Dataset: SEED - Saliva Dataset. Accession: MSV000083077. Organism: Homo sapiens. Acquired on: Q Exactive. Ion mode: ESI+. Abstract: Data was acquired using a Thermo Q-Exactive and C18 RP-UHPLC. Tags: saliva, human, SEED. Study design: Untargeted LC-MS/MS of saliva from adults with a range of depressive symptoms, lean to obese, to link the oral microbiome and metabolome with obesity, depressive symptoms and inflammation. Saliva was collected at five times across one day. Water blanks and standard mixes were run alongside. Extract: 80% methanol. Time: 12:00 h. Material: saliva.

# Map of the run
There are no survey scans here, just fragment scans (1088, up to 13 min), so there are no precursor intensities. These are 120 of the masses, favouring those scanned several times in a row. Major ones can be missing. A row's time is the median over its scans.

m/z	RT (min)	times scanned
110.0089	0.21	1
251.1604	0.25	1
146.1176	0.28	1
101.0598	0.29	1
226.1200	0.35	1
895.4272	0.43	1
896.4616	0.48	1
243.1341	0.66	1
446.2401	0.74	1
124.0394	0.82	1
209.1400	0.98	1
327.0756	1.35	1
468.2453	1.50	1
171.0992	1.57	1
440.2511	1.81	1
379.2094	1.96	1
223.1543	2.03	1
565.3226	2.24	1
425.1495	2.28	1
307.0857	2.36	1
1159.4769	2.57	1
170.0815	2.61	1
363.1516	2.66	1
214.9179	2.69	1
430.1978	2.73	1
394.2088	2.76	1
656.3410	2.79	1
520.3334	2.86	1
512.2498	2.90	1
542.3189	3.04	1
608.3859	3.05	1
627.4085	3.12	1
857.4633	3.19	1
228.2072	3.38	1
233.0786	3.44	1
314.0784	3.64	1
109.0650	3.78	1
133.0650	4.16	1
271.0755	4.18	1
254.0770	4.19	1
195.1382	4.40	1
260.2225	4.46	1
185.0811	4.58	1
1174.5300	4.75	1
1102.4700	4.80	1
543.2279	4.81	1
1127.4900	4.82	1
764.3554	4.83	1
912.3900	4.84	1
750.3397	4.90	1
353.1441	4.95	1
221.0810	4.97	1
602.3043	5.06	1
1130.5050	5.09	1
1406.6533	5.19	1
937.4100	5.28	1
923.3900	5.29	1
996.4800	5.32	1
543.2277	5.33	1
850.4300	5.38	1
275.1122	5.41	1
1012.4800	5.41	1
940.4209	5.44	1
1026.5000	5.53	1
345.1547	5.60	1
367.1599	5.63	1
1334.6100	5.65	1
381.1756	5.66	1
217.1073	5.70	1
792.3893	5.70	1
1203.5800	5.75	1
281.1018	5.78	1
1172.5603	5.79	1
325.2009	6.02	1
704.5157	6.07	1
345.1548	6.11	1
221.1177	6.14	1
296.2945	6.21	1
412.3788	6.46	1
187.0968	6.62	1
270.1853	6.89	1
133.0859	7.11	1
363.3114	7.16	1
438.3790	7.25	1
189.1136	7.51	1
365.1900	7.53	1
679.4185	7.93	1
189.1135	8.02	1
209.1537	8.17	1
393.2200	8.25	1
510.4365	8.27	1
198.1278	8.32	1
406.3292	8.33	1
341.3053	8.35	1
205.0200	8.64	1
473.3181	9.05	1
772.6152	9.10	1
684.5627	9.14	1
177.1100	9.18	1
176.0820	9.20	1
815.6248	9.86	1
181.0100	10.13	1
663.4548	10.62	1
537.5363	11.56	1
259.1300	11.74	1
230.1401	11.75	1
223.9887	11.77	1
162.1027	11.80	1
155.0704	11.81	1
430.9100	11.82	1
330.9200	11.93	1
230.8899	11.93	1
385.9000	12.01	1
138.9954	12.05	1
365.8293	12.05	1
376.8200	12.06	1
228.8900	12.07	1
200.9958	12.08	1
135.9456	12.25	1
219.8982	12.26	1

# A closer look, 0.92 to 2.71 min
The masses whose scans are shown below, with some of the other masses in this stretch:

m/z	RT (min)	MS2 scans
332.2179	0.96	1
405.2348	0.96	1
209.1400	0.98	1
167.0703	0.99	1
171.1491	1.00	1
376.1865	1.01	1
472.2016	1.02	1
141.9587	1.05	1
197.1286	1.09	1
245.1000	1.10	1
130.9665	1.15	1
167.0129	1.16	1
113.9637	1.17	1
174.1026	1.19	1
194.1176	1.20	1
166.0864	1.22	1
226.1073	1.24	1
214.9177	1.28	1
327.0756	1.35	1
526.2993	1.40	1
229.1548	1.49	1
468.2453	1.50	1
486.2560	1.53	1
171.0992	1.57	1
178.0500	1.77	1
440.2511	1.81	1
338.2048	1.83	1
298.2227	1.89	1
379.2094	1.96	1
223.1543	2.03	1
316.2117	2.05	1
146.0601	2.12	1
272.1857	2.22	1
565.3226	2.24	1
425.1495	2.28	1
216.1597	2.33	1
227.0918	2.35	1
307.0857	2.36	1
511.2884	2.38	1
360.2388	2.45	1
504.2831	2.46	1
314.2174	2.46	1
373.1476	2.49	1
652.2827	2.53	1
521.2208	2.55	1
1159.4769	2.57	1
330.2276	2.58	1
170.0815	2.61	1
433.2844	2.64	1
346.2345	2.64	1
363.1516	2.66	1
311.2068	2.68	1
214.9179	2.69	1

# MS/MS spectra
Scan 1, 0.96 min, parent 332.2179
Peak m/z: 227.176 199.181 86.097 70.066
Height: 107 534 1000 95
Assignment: Fragments: 227.176 C12H23N2O2+, 199.181 C11H23N2O+, 86.097 C5H12N+, 70.066 C4H8N+. Likely formula C15H29N3O5 ([M+H]+, ion C15H30N3O5+). Estimated probability 0.96. Likely class: Polypeptides.
Structure candidates for C15H29N3O5 [M+H]+, most likely first: Ile-Ile-Ser, CCC(C)C(N)C(=O)NC(C(=O)NC(CO)C(=O)O)C(C)CC, p=0.09; Ile-Leu-Ser, CCC(C)C(N)C(=O)NC(CC(C)C)C(=O)NC(CO)C(=O)O, p=0.08; Leu-Ile-Ser, CCC(C)C(NC(=O)C(N)CC(C)C)C(=O)NC(CO)C(=O)O, p=0.07; Leu-Leu-Ser, CC(C)CC(N)C(=O)NC(CC(C)C)C(=O)NC(CO)C(=O)O, p=0.05; other, p=0.71

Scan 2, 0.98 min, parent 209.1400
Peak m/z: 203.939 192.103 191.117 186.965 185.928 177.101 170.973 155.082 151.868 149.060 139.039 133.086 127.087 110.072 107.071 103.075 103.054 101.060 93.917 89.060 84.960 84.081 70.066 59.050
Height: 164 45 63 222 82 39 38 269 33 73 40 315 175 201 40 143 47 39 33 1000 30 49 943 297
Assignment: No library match. No formula scored well. Small ions: 127.087 C6H11N2O+, 110.072 C5H8N3+, 89.060 C4H9O2+, 70.066 C4H8N+, 59.050 C3H7O+. Often a marker: 110.072 (histidine immonium), 89.060 (polyethylene glycol unit), 70.066 (proline immonium); isomers are possible.

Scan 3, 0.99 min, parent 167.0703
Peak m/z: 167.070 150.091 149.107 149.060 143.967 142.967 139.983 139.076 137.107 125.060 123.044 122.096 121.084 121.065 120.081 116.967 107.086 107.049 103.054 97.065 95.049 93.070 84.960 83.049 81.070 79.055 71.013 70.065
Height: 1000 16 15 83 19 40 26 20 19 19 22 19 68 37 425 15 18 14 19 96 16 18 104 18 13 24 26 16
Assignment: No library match. No formula scored well. Losses from the precursor: H2O to 149.060. Small ions: 123.044 C7H7O2+, 121.065 C8H9O+, 97.065 C6H9O+, 79.055 C6H7+, 71.013 C3H3O2+.

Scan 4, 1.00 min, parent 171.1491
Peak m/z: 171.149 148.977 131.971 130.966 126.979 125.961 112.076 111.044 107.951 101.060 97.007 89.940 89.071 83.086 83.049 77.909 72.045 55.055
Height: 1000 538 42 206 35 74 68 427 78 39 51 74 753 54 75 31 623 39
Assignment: Assigned ions: 89.071 C3H9N2O+, 83.049 C5H7O+, 72.045 C3H6NO+. Tentatively 3-Cyclohexyl-1,1-dimethylurea, CN(C)C(=O)NC1CCCCC1 (C9H18N2O, [M+H]+). Estimated probability 0.60.
Structure candidates for C9H18N2O [M+H]+, most likely first: 3-Cyclohexyl-1,1-dimethylurea, CN(C)C(=O)NC1CCCCC1, p=0.60; N,N,4,4,6-pentamethyl-5,6-dihydro-1,3-oxazin-2-amine, CC1CC(C)(C)N=C(N(C)C)O1, p=0.03; other, p=0.37

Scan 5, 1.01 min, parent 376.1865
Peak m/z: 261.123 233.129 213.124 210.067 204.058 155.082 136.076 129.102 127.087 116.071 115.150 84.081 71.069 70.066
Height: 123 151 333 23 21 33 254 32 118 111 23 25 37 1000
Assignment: Assigned product ions: 261.123 C14H17N2O3+, 233.129 C13H17N2O2+, 213.124 C10H17N2O3+, 136.076 C8H10NO+, 127.087 C6H11N2O+, 70.066 C4H8N+. [M+H]+ of C19H25N3O5; probably Tyr-Pro-Pro, NC(Cc1ccc(O)cc1)C(=O)N1CCCC1C(=O)N1CCCC1C(=O)O or a near isomer. Estimated probability 0.75. Likely class: Polypeptides.

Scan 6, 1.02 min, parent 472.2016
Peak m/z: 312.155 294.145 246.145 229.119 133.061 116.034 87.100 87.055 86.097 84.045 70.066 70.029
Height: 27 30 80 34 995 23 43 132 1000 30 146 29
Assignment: Assigned product ions: 133.061 C4H9N2O3+, 87.055 C3H7N2O+, 86.097 C5H12N+, 70.066 C4H8N+. Ion formula probably C19H30N5O9+. Estimated probability 0.61.
Structure candidates for C19H29N5O9 [M+H]+, most likely first: CC(C)CC(NC(=O)C(CC(=O)O)NC(=O)C1CCC(=O)N1)C(=O)NC(CC(N)=O)C(=O)O (in silico), p=0.15; other, p=0.85

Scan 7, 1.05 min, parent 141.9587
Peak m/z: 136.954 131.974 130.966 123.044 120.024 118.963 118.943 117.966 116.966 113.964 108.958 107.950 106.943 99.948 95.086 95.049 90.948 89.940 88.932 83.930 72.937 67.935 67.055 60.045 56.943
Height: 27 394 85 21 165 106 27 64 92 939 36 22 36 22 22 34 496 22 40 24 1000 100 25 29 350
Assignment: Likely inorganic or metal-containing ion. Estimated probability 0.80.

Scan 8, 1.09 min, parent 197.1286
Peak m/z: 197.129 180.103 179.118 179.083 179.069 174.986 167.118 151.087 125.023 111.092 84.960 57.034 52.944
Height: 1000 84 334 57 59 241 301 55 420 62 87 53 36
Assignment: Likely formula C10H16N2O2 ([M+H]+, ion C10H17N2O2+). Estimated probability 0.79.

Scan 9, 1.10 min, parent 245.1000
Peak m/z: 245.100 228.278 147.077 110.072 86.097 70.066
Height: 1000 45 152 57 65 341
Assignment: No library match. No formula scored well. Small ions: 86.097 C5H12N+, 70.066 C4H8N+. Often a marker: 86.097 (leucine or isoleucine immonium), 70.066 (proline immonium); isomers are possible.

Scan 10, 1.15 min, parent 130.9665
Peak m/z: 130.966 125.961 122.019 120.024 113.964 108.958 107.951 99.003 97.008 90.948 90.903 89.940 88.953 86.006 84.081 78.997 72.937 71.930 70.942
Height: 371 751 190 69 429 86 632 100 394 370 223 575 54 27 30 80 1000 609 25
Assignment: Probably not a sample metabolite as such: iron adduct ion, FeC2H5NO2+. Estimated probability 0.97.

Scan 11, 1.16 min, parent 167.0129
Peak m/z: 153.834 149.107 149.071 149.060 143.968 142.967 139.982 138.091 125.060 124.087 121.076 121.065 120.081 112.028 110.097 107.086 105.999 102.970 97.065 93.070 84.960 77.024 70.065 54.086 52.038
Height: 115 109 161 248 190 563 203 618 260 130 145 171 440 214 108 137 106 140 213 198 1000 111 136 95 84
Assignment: Likely inorganic or metal-containing ion. A better scan would help confirm this. Estimated probability 0.78.

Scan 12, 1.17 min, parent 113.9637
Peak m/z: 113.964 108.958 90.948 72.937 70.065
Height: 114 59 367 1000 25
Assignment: Probably not a sample metabolite as such: iron adduct ion, FeC2H4NO+. Estimated probability 0.97.

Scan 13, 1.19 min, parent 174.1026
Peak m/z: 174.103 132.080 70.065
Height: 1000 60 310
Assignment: Likely formula C10H11N3 ([M+H]+, ion C10H12N3+). A better scan would help confirm this. Estimated probability 0.88.
Structure candidates for C10H11N3 [M+H]+, most likely first: 2-[(E)-3-pyrrolidin-1-ylprop-2-enylidene]propanedinitrile, N#CC(C#N)=CC=CN1CCCC1, p=0.11; 5-methyl-2-pyridin-3-yl-4,5-dihydropyrimidine, CC1C=NC(c2cccnc2)=NC1, p=0.05; 3-(1,5-dimethylimidazol-2-yl)pyridine, Cc1cnc(-c2cccnc2)n1C, p=0.03; other, p=0.81

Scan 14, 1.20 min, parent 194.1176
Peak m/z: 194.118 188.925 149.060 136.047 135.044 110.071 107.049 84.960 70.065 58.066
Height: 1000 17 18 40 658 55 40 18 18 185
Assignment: Assigned ions: 135.044 C8H7O2+, 107.049 C7H7O+, 58.066 C3H8N+. Tentatively (4-carboxyphenyl)methyl-trimethylazanium, C[N+](C)(C)Cc1ccc(C(=O)O)cc1 (C11H16NO2, [M]+). Estimated probability 0.56.
Structure candidates for C11H16NO2 [M]+, most likely first: (4-carboxyphenyl)methyl-trimethylazanium, C[N+](C)(C)Cc1ccc(C(=O)O)cc1, p=0.56; (3-carboxyphenyl)methyl-trimethylazanium, C[N+](C)(C)Cc1cccc(C(=O)O)c1, p=0.06; other, p=0.38

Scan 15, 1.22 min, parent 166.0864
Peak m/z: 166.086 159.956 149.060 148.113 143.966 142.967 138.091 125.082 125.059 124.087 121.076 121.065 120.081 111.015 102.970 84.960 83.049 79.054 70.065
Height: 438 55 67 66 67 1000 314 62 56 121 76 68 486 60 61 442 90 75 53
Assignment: Fragment formulas: 138.091 C8H12NO+, 120.081 C8H10N+. Ion formula C9H12NO2+; adduct and structure open.

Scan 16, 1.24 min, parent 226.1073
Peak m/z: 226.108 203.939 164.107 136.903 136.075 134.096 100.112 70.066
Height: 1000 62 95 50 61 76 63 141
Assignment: Peaks explained: 164.107 C10H14NO+, 136.075 C8H10NO+, 134.096 C9H12N+, 70.066 C4H8N+. Ion formula probably C11H16NO4+. Estimated probability 0.70.

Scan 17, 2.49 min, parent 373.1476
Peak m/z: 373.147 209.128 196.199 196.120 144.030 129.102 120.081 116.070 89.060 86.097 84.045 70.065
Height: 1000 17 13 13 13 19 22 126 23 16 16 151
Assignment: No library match. No formula scored well. Small ions: 120.081 C8H10N+, 116.070 C5H10NO2+, 89.060 C4H9O2+, 84.045 C4H6NO+, 70.065 C4H8N+. Often a marker: 70.065 (proline immonium); isomers are possible.

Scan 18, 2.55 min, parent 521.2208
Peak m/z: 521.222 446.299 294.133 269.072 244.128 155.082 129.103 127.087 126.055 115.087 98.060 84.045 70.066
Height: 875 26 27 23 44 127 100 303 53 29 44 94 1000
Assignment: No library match. No formula scored well. Small ions: 155.082 C7H11N2O2+, 129.103 C6H13N2O+, 127.087 C6H11N2O+, 84.045 C4H6NO+, 70.066 C4H8N+. Often a marker: 70.066 (proline immonium); isomers are possible.

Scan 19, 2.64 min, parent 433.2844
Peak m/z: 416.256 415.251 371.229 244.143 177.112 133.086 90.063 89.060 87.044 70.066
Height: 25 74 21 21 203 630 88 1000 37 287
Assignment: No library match. Ranked ion formulas (unconfirmed): C20H41N4O4S+, score 0.43. Small ions: 133.086 C6H13O3+, 89.060 C4H9O2+, 70.066 C4H8N+. Often a marker: 133.086 (polyethylene glycol unit), 89.060 (polyethylene glycol unit), 70.066 (proline immonium); isomers are possible.

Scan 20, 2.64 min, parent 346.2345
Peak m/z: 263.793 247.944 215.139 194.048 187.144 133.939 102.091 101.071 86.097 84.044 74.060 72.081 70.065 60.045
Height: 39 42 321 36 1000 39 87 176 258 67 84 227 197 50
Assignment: Fragment formulas: 215.139 C10H19N2O3+, 187.144 C9H19N2O2+. Likely formula C16H31N3O5 ([M+H]+, ion C16H32N3O5+). Estimated probability 0.95. Likely class: Polypeptides.
Structure candidates for C16H31N3O5 [M+H]+, most likely first: Thr-Ile-Ile, CCC(C)C(NC(=O)C(NC(=O)C(N)C(C)O)C(C)CC)C(=O)O, p=0.18; Thr-Leu-Ile, CCC(C)C(NC(=O)C(CC(C)C)NC(=O)C(N)C(C)O)C(=O)O, p=0.05; Thr-Ile-Leu, CCC(C)C(NC(=O)C(N)C(C)O)C(=O)NC(CC(C)C)C(=O)O, p=0.04; other, p=0.73

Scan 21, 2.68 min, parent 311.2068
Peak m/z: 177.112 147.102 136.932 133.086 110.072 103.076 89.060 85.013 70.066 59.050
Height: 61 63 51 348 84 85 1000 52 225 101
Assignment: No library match. No formula scored well. Small ions: 133.086 C6H13O3+, 103.076 C5H11O2+, 89.060 C4H9O2+, 70.066 C4H8N+, 59.050 C3H7O+. Often a marker: 133.086 (polyethylene glycol unit), 89.060 (polyethylene glycol unit), 70.066 (proline immonium); isomers are possible.

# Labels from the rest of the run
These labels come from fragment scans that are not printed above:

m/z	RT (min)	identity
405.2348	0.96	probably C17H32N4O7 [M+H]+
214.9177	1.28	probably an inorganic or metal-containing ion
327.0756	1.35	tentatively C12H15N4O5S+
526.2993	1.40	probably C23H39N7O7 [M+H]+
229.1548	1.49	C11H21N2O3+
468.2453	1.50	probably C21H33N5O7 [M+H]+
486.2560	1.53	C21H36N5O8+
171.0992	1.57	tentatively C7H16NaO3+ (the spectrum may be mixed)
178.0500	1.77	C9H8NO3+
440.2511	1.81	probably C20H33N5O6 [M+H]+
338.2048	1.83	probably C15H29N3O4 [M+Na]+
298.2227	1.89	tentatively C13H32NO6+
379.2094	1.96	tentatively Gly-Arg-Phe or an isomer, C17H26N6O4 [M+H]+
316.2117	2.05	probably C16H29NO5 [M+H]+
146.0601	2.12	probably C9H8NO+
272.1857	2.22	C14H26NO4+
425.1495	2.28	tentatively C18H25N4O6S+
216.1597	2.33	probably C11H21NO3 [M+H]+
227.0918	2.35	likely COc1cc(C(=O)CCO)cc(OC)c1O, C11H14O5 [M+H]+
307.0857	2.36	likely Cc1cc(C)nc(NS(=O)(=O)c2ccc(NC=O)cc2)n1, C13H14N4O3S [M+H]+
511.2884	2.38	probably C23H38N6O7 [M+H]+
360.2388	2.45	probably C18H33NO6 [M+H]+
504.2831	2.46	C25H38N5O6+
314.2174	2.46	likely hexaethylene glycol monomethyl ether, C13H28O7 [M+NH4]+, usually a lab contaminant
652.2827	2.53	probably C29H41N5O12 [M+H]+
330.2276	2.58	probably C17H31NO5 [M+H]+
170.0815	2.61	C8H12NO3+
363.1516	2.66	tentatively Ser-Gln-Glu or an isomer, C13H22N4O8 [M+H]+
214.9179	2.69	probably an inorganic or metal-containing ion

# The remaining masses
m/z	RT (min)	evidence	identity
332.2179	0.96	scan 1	probably C15H29N3O5 [M+H]+
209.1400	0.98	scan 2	unknown
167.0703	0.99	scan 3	unknown
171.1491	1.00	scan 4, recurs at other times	tentatively 3-Cyclohexyl-1,1-dimethylurea, C9H18N2O [M+H]+ (perhaps background, or a peak's tail)
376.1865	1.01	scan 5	likely Tyr-Pro-Pro or an isomer, C19H25N3O5 [M+H]+
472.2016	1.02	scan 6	tentatively C19H30N5O9+
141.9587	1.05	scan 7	probably an inorganic or metal-containing ion
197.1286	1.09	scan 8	probably C10H16N2O2 [M+H]+
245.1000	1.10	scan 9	unknown
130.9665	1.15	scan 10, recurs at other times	probably an iron adduct ion (perhaps background, or a peak's tail)
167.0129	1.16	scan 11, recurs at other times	probably an inorganic or metal-containing ion (perhaps background, or a peak's tail)
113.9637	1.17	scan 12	probably an iron adduct ion
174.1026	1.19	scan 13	probably C10H11N3 [M+H]+
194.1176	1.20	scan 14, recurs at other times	tentatively (4-carboxyphenyl)methyl-trimethylazanium, C11H16NO2 [M]+, usually a lab contaminant (perhaps background, or a peak's tail)
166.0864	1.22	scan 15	probably C9H12NO2+
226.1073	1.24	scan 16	tentatively C11H16NO4+
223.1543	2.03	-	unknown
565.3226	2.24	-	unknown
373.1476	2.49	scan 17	unknown
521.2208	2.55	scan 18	unknown
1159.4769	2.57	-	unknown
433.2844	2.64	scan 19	unknown
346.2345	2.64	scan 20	probably C16H31N3O5 [M+H]+
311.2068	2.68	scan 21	unknown